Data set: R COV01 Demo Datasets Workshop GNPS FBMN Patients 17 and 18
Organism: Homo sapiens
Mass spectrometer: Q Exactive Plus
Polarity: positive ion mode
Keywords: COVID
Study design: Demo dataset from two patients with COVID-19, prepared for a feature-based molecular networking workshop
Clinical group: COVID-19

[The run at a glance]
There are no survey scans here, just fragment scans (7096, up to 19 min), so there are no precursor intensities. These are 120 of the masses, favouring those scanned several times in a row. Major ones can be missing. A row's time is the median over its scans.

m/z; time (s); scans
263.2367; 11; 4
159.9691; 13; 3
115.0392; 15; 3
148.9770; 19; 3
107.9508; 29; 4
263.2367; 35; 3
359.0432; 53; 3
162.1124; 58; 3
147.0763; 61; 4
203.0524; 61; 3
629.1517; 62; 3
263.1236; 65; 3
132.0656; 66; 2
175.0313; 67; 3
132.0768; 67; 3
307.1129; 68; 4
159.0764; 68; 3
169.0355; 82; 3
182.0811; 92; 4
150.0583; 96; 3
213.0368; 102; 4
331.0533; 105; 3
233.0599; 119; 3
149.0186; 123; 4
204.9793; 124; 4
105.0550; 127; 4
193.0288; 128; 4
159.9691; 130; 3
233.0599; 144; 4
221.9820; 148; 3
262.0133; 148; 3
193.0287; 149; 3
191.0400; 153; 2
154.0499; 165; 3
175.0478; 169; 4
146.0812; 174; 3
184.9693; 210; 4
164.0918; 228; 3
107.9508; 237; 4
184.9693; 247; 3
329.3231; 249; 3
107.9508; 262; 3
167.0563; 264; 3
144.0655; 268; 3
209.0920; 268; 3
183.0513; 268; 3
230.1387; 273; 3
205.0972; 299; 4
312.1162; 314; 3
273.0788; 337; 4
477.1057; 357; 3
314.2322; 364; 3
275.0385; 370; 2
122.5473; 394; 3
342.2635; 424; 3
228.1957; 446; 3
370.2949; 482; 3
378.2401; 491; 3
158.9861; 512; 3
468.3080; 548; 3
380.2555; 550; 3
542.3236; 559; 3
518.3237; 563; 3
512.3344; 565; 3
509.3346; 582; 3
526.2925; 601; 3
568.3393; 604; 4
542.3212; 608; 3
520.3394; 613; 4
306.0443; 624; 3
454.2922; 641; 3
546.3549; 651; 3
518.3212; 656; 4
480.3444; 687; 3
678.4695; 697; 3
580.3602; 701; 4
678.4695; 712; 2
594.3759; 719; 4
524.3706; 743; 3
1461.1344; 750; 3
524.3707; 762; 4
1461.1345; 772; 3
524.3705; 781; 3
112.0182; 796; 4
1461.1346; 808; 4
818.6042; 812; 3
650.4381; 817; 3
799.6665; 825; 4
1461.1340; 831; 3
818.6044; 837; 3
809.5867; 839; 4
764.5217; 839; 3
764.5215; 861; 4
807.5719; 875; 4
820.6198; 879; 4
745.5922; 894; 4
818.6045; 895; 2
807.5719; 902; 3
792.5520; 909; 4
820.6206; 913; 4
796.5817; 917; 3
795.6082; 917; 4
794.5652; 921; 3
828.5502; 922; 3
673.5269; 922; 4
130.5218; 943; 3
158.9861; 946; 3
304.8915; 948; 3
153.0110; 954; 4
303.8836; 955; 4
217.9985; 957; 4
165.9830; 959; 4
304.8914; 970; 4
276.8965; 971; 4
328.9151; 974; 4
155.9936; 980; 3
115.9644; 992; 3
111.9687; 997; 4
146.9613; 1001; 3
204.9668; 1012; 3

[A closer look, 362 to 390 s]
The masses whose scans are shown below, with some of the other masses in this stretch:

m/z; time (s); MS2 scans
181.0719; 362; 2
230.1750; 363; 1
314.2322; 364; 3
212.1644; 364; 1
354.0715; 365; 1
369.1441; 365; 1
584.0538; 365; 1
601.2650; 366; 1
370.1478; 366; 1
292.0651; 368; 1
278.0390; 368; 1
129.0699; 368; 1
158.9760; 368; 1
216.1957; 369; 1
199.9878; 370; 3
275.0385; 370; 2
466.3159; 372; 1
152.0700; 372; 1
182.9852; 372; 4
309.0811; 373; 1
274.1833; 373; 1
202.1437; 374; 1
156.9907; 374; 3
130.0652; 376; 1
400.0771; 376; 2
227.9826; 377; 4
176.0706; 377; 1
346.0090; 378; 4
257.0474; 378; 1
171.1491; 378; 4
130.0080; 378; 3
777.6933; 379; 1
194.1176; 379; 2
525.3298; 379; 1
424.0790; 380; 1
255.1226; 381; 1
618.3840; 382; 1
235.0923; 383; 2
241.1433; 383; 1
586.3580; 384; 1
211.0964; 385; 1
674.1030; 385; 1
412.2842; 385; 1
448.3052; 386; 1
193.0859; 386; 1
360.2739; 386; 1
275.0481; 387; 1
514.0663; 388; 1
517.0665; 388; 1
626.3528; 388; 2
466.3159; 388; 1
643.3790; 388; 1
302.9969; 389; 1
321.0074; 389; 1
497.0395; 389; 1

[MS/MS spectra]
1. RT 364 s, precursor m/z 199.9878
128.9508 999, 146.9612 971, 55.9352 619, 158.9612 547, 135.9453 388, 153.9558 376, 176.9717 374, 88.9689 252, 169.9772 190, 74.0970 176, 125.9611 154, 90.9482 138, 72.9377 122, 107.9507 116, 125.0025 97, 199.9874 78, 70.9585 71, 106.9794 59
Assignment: Likely inorganic or metal-containing ion.

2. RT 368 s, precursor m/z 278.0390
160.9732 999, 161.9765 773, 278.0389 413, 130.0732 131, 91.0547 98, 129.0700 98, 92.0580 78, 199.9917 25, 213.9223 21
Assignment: Likely inorganic or metal-containing ion.

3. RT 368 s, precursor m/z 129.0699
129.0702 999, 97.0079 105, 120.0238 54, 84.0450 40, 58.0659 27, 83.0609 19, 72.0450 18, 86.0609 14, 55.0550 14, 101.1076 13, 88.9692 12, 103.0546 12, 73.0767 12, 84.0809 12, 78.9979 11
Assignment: By mass alone: 103.0546 C8H7+. No formula scored well. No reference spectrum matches.

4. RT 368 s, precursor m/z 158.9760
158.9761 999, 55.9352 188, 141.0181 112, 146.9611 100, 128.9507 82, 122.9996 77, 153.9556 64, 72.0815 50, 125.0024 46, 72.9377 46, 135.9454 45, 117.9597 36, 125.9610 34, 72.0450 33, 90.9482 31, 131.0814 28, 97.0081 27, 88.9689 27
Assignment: Likely inorganic or metal-containing ion.

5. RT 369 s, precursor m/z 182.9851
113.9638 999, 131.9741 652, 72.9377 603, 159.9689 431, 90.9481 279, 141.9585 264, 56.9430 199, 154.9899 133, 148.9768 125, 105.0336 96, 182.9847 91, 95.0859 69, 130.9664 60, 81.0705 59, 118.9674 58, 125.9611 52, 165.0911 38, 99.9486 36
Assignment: Likely inorganic or metal-containing ion. This scan alone may not settle the call.

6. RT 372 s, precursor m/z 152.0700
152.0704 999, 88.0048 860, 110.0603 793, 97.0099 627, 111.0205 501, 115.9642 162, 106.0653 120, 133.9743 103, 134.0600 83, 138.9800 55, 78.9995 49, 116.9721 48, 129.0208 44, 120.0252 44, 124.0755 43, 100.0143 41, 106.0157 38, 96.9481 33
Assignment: Composition C8H10NO2+; not identified further. Some main peaks are unassigned, so the spectrum may be mixed.

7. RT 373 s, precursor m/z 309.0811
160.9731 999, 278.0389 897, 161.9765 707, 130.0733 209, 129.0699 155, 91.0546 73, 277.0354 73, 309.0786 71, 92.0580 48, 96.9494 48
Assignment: Neutral losses: CH5N to 278.0389. By mass alone: 129.0699 C10H9+, 91.0546 C7H7+. No formula scored well. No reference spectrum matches.

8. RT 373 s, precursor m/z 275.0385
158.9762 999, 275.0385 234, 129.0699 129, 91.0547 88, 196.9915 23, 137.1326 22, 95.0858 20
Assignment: Tentative composition C16H13Cl2+.
Peaks:
275.0385: C16H13Cl2+ precursor
158.9762: C7H5Cl2+
129.0699: C10H9+
91.0547: C7H7+

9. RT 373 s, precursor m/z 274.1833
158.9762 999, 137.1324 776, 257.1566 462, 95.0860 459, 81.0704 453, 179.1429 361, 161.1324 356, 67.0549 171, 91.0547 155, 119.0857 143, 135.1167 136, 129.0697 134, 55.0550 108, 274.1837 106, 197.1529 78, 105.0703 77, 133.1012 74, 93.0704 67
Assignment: Composition C14H28NO2S+; not identified further.
Peaks:
274.1837: C14H28NO2S+ precursor
179.1429: C12H19O+
161.1324: C12H17+
137.1324: C10H17+
135.1167: C10H15+
133.1012: C10H13+
129.0697: C10H9+
119.0857: C9H11+
105.0703: C8H9+
95.0860: C7H11+
93.0704: C7H9+
91.0547: C7H7+
81.0704: C6H9+
67.0549: C5H7+
55.0550: C4H7+

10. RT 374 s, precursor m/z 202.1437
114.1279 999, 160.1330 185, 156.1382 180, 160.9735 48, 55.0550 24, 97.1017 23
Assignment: Likely N-Acetylaminooctanoic acid, CCCCCCC(NC(C)=O)C(=O)O (C10H19NO3, [M+H]+).
Peaks:
160.1330: C8H18NO2+ (loss of C2H2O)
156.1382: C9H18NO+ (loss of CH2O2)
114.1279: C7H16N+ (loss of C3H4O3)
Ranked candidates for C10H19NO3 [M+H]+:
N-Acetylaminooctanoic acid, CCCCCCC(NC(C)=O)C(=O)O: 73%
something else: 27%

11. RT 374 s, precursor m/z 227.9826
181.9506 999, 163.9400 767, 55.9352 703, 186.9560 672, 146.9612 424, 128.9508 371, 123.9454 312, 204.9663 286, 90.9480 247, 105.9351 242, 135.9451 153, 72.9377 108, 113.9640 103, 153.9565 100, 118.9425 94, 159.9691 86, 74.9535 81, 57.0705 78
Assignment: Likely inorganic or metal-containing ion.

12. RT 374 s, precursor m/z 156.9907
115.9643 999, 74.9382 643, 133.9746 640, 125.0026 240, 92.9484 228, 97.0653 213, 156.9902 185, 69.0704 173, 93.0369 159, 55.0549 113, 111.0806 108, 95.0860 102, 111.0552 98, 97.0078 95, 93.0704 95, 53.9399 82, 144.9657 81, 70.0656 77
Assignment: Likely inorganic or metal-containing ion.

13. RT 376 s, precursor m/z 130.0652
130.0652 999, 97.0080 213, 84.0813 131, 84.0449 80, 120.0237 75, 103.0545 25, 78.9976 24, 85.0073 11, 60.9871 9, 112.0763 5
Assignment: Composition C9H8N+; not identified further.

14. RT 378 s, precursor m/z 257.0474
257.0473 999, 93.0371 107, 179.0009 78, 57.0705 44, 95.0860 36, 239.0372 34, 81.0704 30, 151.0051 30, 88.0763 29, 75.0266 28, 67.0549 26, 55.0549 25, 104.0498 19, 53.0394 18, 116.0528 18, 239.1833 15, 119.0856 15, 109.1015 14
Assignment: Neutral losses: H2O to 239.0372, C6H6 to 179.0009. By mass alone: 119.0856 C9H11+, 104.0498 C7H6N+, 95.0860 C7H11+, 81.0704 C6H9+, 67.0549 C5H7+, 57.0705 C4H9+, 55.0549 C4H7+. No formula scored well. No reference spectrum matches.

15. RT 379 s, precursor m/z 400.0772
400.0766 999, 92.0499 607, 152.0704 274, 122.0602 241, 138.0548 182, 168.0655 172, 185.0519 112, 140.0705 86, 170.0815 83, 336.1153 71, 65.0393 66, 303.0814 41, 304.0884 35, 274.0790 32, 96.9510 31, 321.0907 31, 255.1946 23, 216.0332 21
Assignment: Likely COc1ccnc(CS(=O)(=O)c2nc3ccc(OC(F)F)cc3[nH]2)c1OC (C16H15F2N3O5S, [M+H]+).
Peaks:
400.0766: C16H16F2N3O5S+ precursor
336.1153: C16H16F2N3O3+ (loss of O2S)
274.0790: C14H10F2N3O+
152.0704: C8H10NO2+
140.0705: C7H10NO2+
138.0548: C7H8NO2+
122.0602: C7H8NO+
Ranked candidates for C16H15F2N3O5S [M+H]+:
COc1ccnc(CS(=O)(=O)c2nc3ccc(OC(F)F)cc3[nH]2)c1OC: 81%
something else: 19%

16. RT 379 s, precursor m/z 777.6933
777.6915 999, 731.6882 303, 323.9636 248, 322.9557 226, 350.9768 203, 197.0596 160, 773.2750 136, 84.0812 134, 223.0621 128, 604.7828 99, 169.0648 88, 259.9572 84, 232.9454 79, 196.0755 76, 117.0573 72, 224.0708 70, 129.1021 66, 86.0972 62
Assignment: By mass alone: 86.0972 C5H12N+, 84.0812 C5H10N+. No formula scored well. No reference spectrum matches.

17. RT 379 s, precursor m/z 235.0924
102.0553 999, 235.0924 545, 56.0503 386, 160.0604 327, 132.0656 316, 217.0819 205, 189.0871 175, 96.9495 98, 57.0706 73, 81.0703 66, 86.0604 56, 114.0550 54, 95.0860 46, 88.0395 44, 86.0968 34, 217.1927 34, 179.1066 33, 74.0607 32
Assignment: [M+H]+ of C8H14N2O6; a weak lead is Ethylenediaminetriacetic acid, O=C(O)CNCCN(CC(=O)O)CC(=O)O or something close to it.
Peaks:
235.0924: C8H15N2O6+ precursor
217.0819: C8H13N2O5+ (loss of H2O)
189.0871: C7H13N2O4+ (loss of CH2O2)
160.0604: C6H10NO4+ (loss of C2H5NO2)
132.0656: C5H10NO3+
114.0550: C5H8NO2+
102.0553: C4H8NO2+
95.0860: C7H11+
88.0395: C3H6NO2+
86.0604: C4H8NO+
81.0703: C6H9+
57.0706: C4H9+
56.0503: C3H6N+
Ranked candidates for C8H14N2O6 [M+H]+:
Ethylenediaminetriacetic acid, O=C(O)CNCCN(CC(=O)O)CC(=O)O: 41%
something else: 59%

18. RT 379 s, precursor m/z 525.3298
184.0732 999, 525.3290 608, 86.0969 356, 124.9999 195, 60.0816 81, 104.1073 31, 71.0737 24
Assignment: Probably PC 16:1, C24H46NO8P, as [M+NH4]+.
Peaks:
525.3290: C24H50N2O8P+ precursor
184.0732: C5H15NO4P+
124.9999: C2H6O4P+
86.0969: C5H12N+
60.0816: C3H10N+

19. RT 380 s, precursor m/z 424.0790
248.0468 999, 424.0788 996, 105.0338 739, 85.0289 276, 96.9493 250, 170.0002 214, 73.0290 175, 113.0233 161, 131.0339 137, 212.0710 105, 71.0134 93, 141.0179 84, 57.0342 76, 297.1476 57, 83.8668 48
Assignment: Tentative formulas, best first: C18H19NO9P+ 0.58; C19H19ClNO8+ 0.25; C20H19KNO7+ 0.11. If C18H19NO9P+: peaks explained: 212.0710 C13H10NO2+, 170.0002 C6H5NO3P+, 141.0179 C6H5O4+, 131.0339 C5H7O4+, 113.0233 C5H5O3+, 105.0338 C7H5O+, 85.0289 C4H5O2+, 73.0290 C3H5O2+, 71.0134 C3H3O2+, 57.0342 C3H5O+. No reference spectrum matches.

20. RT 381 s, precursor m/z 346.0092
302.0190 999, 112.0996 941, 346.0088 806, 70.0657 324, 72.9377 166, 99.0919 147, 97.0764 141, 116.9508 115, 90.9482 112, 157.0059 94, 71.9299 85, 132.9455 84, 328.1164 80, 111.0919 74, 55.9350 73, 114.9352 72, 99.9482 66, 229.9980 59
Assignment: Probably not a sample metabolite as such: iron adduct ion, FeC10H14N2O8+.

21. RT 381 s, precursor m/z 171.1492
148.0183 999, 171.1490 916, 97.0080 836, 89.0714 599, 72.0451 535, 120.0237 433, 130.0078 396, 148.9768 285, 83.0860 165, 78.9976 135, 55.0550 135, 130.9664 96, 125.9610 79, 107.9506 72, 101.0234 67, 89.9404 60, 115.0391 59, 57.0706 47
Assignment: Likely formula C9H18N2O ([M+H]+, ion C9H19N2O+). Some main peaks are unassigned, so the spectrum may be mixed.

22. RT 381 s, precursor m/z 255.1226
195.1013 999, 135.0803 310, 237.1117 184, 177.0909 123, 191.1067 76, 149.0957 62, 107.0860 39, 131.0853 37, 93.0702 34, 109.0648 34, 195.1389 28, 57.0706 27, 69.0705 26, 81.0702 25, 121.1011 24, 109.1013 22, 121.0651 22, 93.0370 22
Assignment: [M+H]+ of C13H18O5; a weak lead is 3,4-dimethyl-5-carboxyethyl-2-furanbutanoic acid, Cc1c(CCCC(=O)O)oc(CCC(=O)O)c1C or something close to it.
Peaks:
195.1013: C11H15O3+ (loss of C2H4O2)
191.1067: C12H15O2+ (loss of CH2O2 + H2O)
177.0909: C11H13O2+ (loss of C2H6O3)
149.0957: C10H13O+
135.0803: C9H11O+
Ranked candidates for C13H18O5 [M+H]+:
3,4-dimethyl-5-carboxyethyl-2-furanbutanoic acid, Cc1c(CCCC(=O)O)oc(CCC(=O)O)c1C: 33%
4-methyl-5-carboxyethyl-2-furanpentanoic acid, Cc1cc(CCCCC(=O)O)oc1CCC(=O)O: 19%
something else: 48%

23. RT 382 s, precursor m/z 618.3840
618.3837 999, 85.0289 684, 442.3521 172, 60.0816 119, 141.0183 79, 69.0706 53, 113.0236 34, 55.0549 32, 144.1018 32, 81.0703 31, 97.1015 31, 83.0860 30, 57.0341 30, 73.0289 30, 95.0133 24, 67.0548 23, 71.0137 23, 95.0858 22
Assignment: Likely formula C31H55NO11 ([M+H]+, ion C31H56NO11+).
Peaks:
618.3837: C31H56NO11+ precursor
144.1018: C7H14NO2+
141.0183: C6H5O4+
113.0236: C5H5O3+
97.1015: C7H13+
85.0289: C4H5O2+
83.0860: C6H11+
81.0703: C6H9+
73.0289: C3H5O2+
69.0706: C5H9+
60.0816: C3H10N+
57.0341: C3H5O+
55.0549: C4H7+

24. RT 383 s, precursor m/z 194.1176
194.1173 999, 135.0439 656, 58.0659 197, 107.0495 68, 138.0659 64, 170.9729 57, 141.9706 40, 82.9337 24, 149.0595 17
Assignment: [M]+ of C11H16NO2; a weak lead is (4-carboxyphenyl)methyl-trimethylazanium, C[N+](C)(C)Cc1ccc(C(=O)O)cc1 or something close to it.
Peaks:
194.1173: C11H16NO2+ precursor
135.0439: C8H7O2+ (loss of C3H9N)
107.0495: C7H7O+ (loss of C4H9NO)
58.0659: C3H8N+
Ranked candidates for C11H16NO2 [M]+:
(4-carboxyphenyl)methyl-trimethylazanium, C[N+](C)(C)Cc1ccc(C(=O)O)cc1: 34%
(3-carboxyphenyl)methyl-trimethylazanium, C[N+](C)(C)Cc1cccc(C(=O)O)c1: 6%
something else: 60%

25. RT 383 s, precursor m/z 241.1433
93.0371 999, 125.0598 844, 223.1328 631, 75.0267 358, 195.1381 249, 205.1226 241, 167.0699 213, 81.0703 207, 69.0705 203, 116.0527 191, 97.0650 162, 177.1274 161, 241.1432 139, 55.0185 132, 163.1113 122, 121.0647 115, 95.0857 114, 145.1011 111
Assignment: Likely formula C13H20O4 ([M+H]+, ion C13H21O4+).
Peaks:
241.1432: C13H21O4+ precursor
223.1328: C13H19O3+ (loss of H2O)
205.1226: C13H17O2+ (loss of 2 H2O)
195.1381: C12H19O2+ (loss of CH2O2)
177.1274: C12H17O+ (loss of CH2O2 + H2O)
167.0699: C9H11O3+ (loss of C4H10O)
163.1113: C11H15O+ (loss of C2H6O3)
145.1011: C11H13+
125.0598: C7H9O2+
121.0647: C8H9O+
97.0650: C6H9O+
95.0857: C7H11+
81.0703: C6H9+
69.0705: C5H9+
55.0185: C3H3O+

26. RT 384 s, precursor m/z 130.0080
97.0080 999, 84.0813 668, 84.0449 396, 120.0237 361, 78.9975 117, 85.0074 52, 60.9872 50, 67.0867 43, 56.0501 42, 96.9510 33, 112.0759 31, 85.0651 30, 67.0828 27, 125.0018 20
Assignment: Probably not a sample metabolite as such: aluminium adduct ion, AlC3H5NO3+.

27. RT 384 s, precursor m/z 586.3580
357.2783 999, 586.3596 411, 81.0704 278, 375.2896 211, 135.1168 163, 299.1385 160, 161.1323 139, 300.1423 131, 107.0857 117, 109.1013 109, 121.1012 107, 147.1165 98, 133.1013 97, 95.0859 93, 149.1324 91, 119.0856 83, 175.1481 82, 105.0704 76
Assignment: Composition C30H52NO10+; not identified further. Class: Steroids and steroid derivatives.
Peaks:
586.3596: C30H52NO10+ precursor
375.2896: C24H39O3+
175.1481: C13H19+
161.1323: C12H17+
149.1324: C11H17+
147.1165: C11H15+
135.1168: C10H15+
133.1013: C10H13+
121.1012: C9H13+
119.0856: C9H11+
109.1013: C8H13+
107.0857: C8H11+
105.0704: C8H9+
95.0859: C7H11+
81.0704: C6H9+

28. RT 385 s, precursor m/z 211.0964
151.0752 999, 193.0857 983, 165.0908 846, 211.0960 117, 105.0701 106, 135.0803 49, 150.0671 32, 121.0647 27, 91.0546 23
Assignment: [M+H]+ of C11H14O4; a weak lead is 3-(3,5-dimethoxyphenyl)propanoic acid, COc1cc(CCC(=O)O)cc(OC)c1 or something close to it. Class: Phenylpropanoic acids.
Peaks:
211.0960: C11H15O4+ precursor
193.0857: C11H13O3+ (loss of H2O)
165.0908: C10H13O2+ (loss of CH2O2)
151.0752: C9H11O2+ (loss of C2H4O2)
135.0803: C9H11O+ (loss of C2H4O3)
105.0701: C8H9+
Ranked candidates for C11H14O4 [M+H]+:
3-(3,5-dimethoxyphenyl)propanoic acid, COc1cc(CCC(=O)O)cc(OC)c1: 38%
something else: 62%

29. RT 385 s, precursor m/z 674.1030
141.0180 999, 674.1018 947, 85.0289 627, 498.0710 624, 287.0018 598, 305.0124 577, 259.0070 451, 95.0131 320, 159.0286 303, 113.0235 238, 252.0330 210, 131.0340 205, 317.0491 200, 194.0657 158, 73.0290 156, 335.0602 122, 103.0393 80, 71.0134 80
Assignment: By mass alone: 113.0235 C5H5O3+, 103.0393 C4H7O3+, 95.0131 C5H3O2+, 85.0289 C4H5O2+, 73.0290 C3H5O2+, 71.0134 C3H3O2+. No formula scored well. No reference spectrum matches.

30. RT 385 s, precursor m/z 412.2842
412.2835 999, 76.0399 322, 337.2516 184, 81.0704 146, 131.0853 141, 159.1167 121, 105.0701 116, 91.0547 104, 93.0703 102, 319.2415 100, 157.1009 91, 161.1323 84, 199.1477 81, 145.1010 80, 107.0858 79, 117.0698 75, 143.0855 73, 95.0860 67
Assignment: Likely formula C26H41NO5 ([M+H-2H2O]+, ion C26H38NO3+).
Peaks:
412.2835: C26H38NO3+ precursor
161.1323: C12H17+
159.1167: C12H15+
157.1009: C12H13+
145.1010: C11H13+
143.0855: C11H11+
131.0853: C10H11+
117.0698: C9H9+
107.0858: C8H11+
105.0701: C8H9+
95.0860: C7H11+
93.0703: C7H9+
91.0547: C7H7+
81.0704: C6H9+
76.0399: C2H6NO2+

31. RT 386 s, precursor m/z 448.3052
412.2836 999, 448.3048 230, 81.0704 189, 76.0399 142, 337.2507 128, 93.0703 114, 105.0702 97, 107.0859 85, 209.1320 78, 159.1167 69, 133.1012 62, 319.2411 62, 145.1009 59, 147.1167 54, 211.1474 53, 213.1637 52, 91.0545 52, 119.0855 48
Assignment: Appears at about the same time as scan 30, and together they fit one molecule, C26H41NO5, as [M+H-2H2O]+ there and [M+H]+ here. The ion is then C26H42NO5+.

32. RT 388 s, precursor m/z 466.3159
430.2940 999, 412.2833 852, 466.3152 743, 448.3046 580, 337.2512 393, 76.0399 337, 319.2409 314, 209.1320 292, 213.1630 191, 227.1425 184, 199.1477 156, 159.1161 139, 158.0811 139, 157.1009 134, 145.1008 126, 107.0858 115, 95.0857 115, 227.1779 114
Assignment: Putatively glycocholic acid (C26H43NO6, [M+H]+): CC(CCC(O)=NCC(=O)O)C1CCC2C3C(O)CC4CC(O)CCC4(C)C3CC(O)C12C.
Peaks:
466.3152: C26H44NO6+ precursor
412.2833: C23H40O6+•
158.0811: C7H12NO3+
157.1009: C12H13+
145.1008: C11H13+
107.0858: C8H11+
95.0857: C7H11+
76.0399: C2H6NO2+

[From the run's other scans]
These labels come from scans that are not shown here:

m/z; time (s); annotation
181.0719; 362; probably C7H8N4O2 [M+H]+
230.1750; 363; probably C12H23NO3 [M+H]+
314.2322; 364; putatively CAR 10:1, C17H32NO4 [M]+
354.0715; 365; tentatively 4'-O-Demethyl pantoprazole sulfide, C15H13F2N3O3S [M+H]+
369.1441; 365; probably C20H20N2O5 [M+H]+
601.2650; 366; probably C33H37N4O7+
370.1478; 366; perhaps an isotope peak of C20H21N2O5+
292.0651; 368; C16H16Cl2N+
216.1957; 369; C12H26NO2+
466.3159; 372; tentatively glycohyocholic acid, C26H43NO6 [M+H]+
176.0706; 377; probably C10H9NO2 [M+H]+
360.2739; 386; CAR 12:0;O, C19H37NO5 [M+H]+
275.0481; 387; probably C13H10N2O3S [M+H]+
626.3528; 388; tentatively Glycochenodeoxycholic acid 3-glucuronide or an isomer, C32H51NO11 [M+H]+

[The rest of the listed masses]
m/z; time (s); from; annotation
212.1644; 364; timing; probably [M+H-H2O]+ of the molecule that gives 230.1750 (C12H23NO3)
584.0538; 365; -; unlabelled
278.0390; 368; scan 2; probably an inorganic or metal-containing ion
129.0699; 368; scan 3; unlabelled
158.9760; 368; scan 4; probably an inorganic or metal-containing ion
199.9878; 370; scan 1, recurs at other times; probably an inorganic or metal-containing ion (perhaps background, or a peak's tail)
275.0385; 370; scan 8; tentatively C16H13Cl2+
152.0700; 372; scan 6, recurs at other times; probably C8H10NO2+ (the spectrum may be mixed) (perhaps background, or a peak's tail)
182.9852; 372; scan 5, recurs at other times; probably an inorganic or metal-containing ion (perhaps background, or a peak's tail)
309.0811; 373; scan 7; unlabelled
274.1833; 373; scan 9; C14H28NO2S+
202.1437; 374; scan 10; likely N-Acetylaminooctanoic acid, C10H19NO3 [M+H]+
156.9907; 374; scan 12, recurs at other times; probably an inorganic or metal-containing ion (perhaps background, or a peak's tail)
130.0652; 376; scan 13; probably C9H8N+
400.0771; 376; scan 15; likely COc1ccnc(CS(=O)(=O)c2nc3ccc(OC(F)F)cc3[nH]2)c1OC, C16H15F2N3O5S [M+H]+
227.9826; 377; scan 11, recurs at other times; probably an inorganic or metal-containing ion (perhaps background, or a peak's tail)
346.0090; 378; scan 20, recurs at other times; probably an iron adduct ion (perhaps background, or a peak's tail)
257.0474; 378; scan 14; unlabelled
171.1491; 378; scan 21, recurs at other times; probably C9H18N2O [M+H]+ (the spectrum may be mixed) (perhaps background, or a peak's tail)
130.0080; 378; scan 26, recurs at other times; probably an aluminium adduct ion (perhaps background, or a peak's tail)
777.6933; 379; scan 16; unlabelled
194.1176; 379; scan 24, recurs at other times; tentatively (4-carboxyphenyl)methyl-trimethylazanium or an isomer, C11H16NO2 [M]+, usually a lab contaminant (perhaps background, or a peak's tail)
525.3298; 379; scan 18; likely PC 16:1, C24H46NO8P [M+NH4]+
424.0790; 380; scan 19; unlabelled
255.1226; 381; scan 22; tentatively 3,4-dimethyl-5-carboxyethyl-2-furanbutanoic acid or an isomer, C13H18O5 [M+H]+
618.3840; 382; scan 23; probably C31H55NO11 [M+H]+
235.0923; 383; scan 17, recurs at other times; tentatively Ethylenediaminetriacetic acid or an isomer, C8H14N2O6 [M+H]+ (perhaps background, or a peak's tail)
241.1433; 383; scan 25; probably C13H20O4 [M+H]+
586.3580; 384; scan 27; C30H52NO10+
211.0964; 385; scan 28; tentatively 3-(3,5-dimethoxyphenyl)propanoic acid or an isomer, C11H14O4 [M+H]+
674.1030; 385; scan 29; unlabelled
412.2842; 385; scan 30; probably C26H41NO5 [M+H-2H2O]+
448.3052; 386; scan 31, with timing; probably [M+H-H2O]+ of the molecule that gives 466.3159 (putatively glycocholic acid)
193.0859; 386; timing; probably [M+H-H2O]+ of the molecule that gives 211.0964 (tentatively 3-(3,5-dimethoxyphenyl)propanoic acid or an isomer)
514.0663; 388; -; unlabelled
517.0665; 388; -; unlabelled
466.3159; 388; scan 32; putatively glycocholic acid, C26H43NO6 [M+H]+
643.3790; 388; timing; probably [M+NH4]+ of the molecule that gives 626.3528 (tentatively Glycochenodeoxycholic acid 3-glucuronide or an isomer)
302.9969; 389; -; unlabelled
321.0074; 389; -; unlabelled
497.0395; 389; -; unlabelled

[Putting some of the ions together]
- At 363 s, 2 masses probably come from one molecule, C12H23NO3: 230.1750 [M+H]+ and 212.1644 [M+H-H2O]+.
- At 385 s, 2 masses probably come from one molecule, tentatively 3-(3,5-dimethoxyphenyl)propanoic acid or an isomer (C11H14O4): 211.0964 [M+H]+ and 193.0859 [M+H-H2O]+.
- At 388 s, 2 masses probably come from one molecule, tentatively Glycochenodeoxycholic acid 3-glucuronide or an isomer (C32H51NO11): 626.3528 [M+H]+ and 643.3790 [M+NH4]+.
- At 388 s, 2 masses probably come from one molecule, putatively glycocholic acid (C26H43NO6): 466.3159 [M+H]+ and 448.3052 [M+H-H2O]+.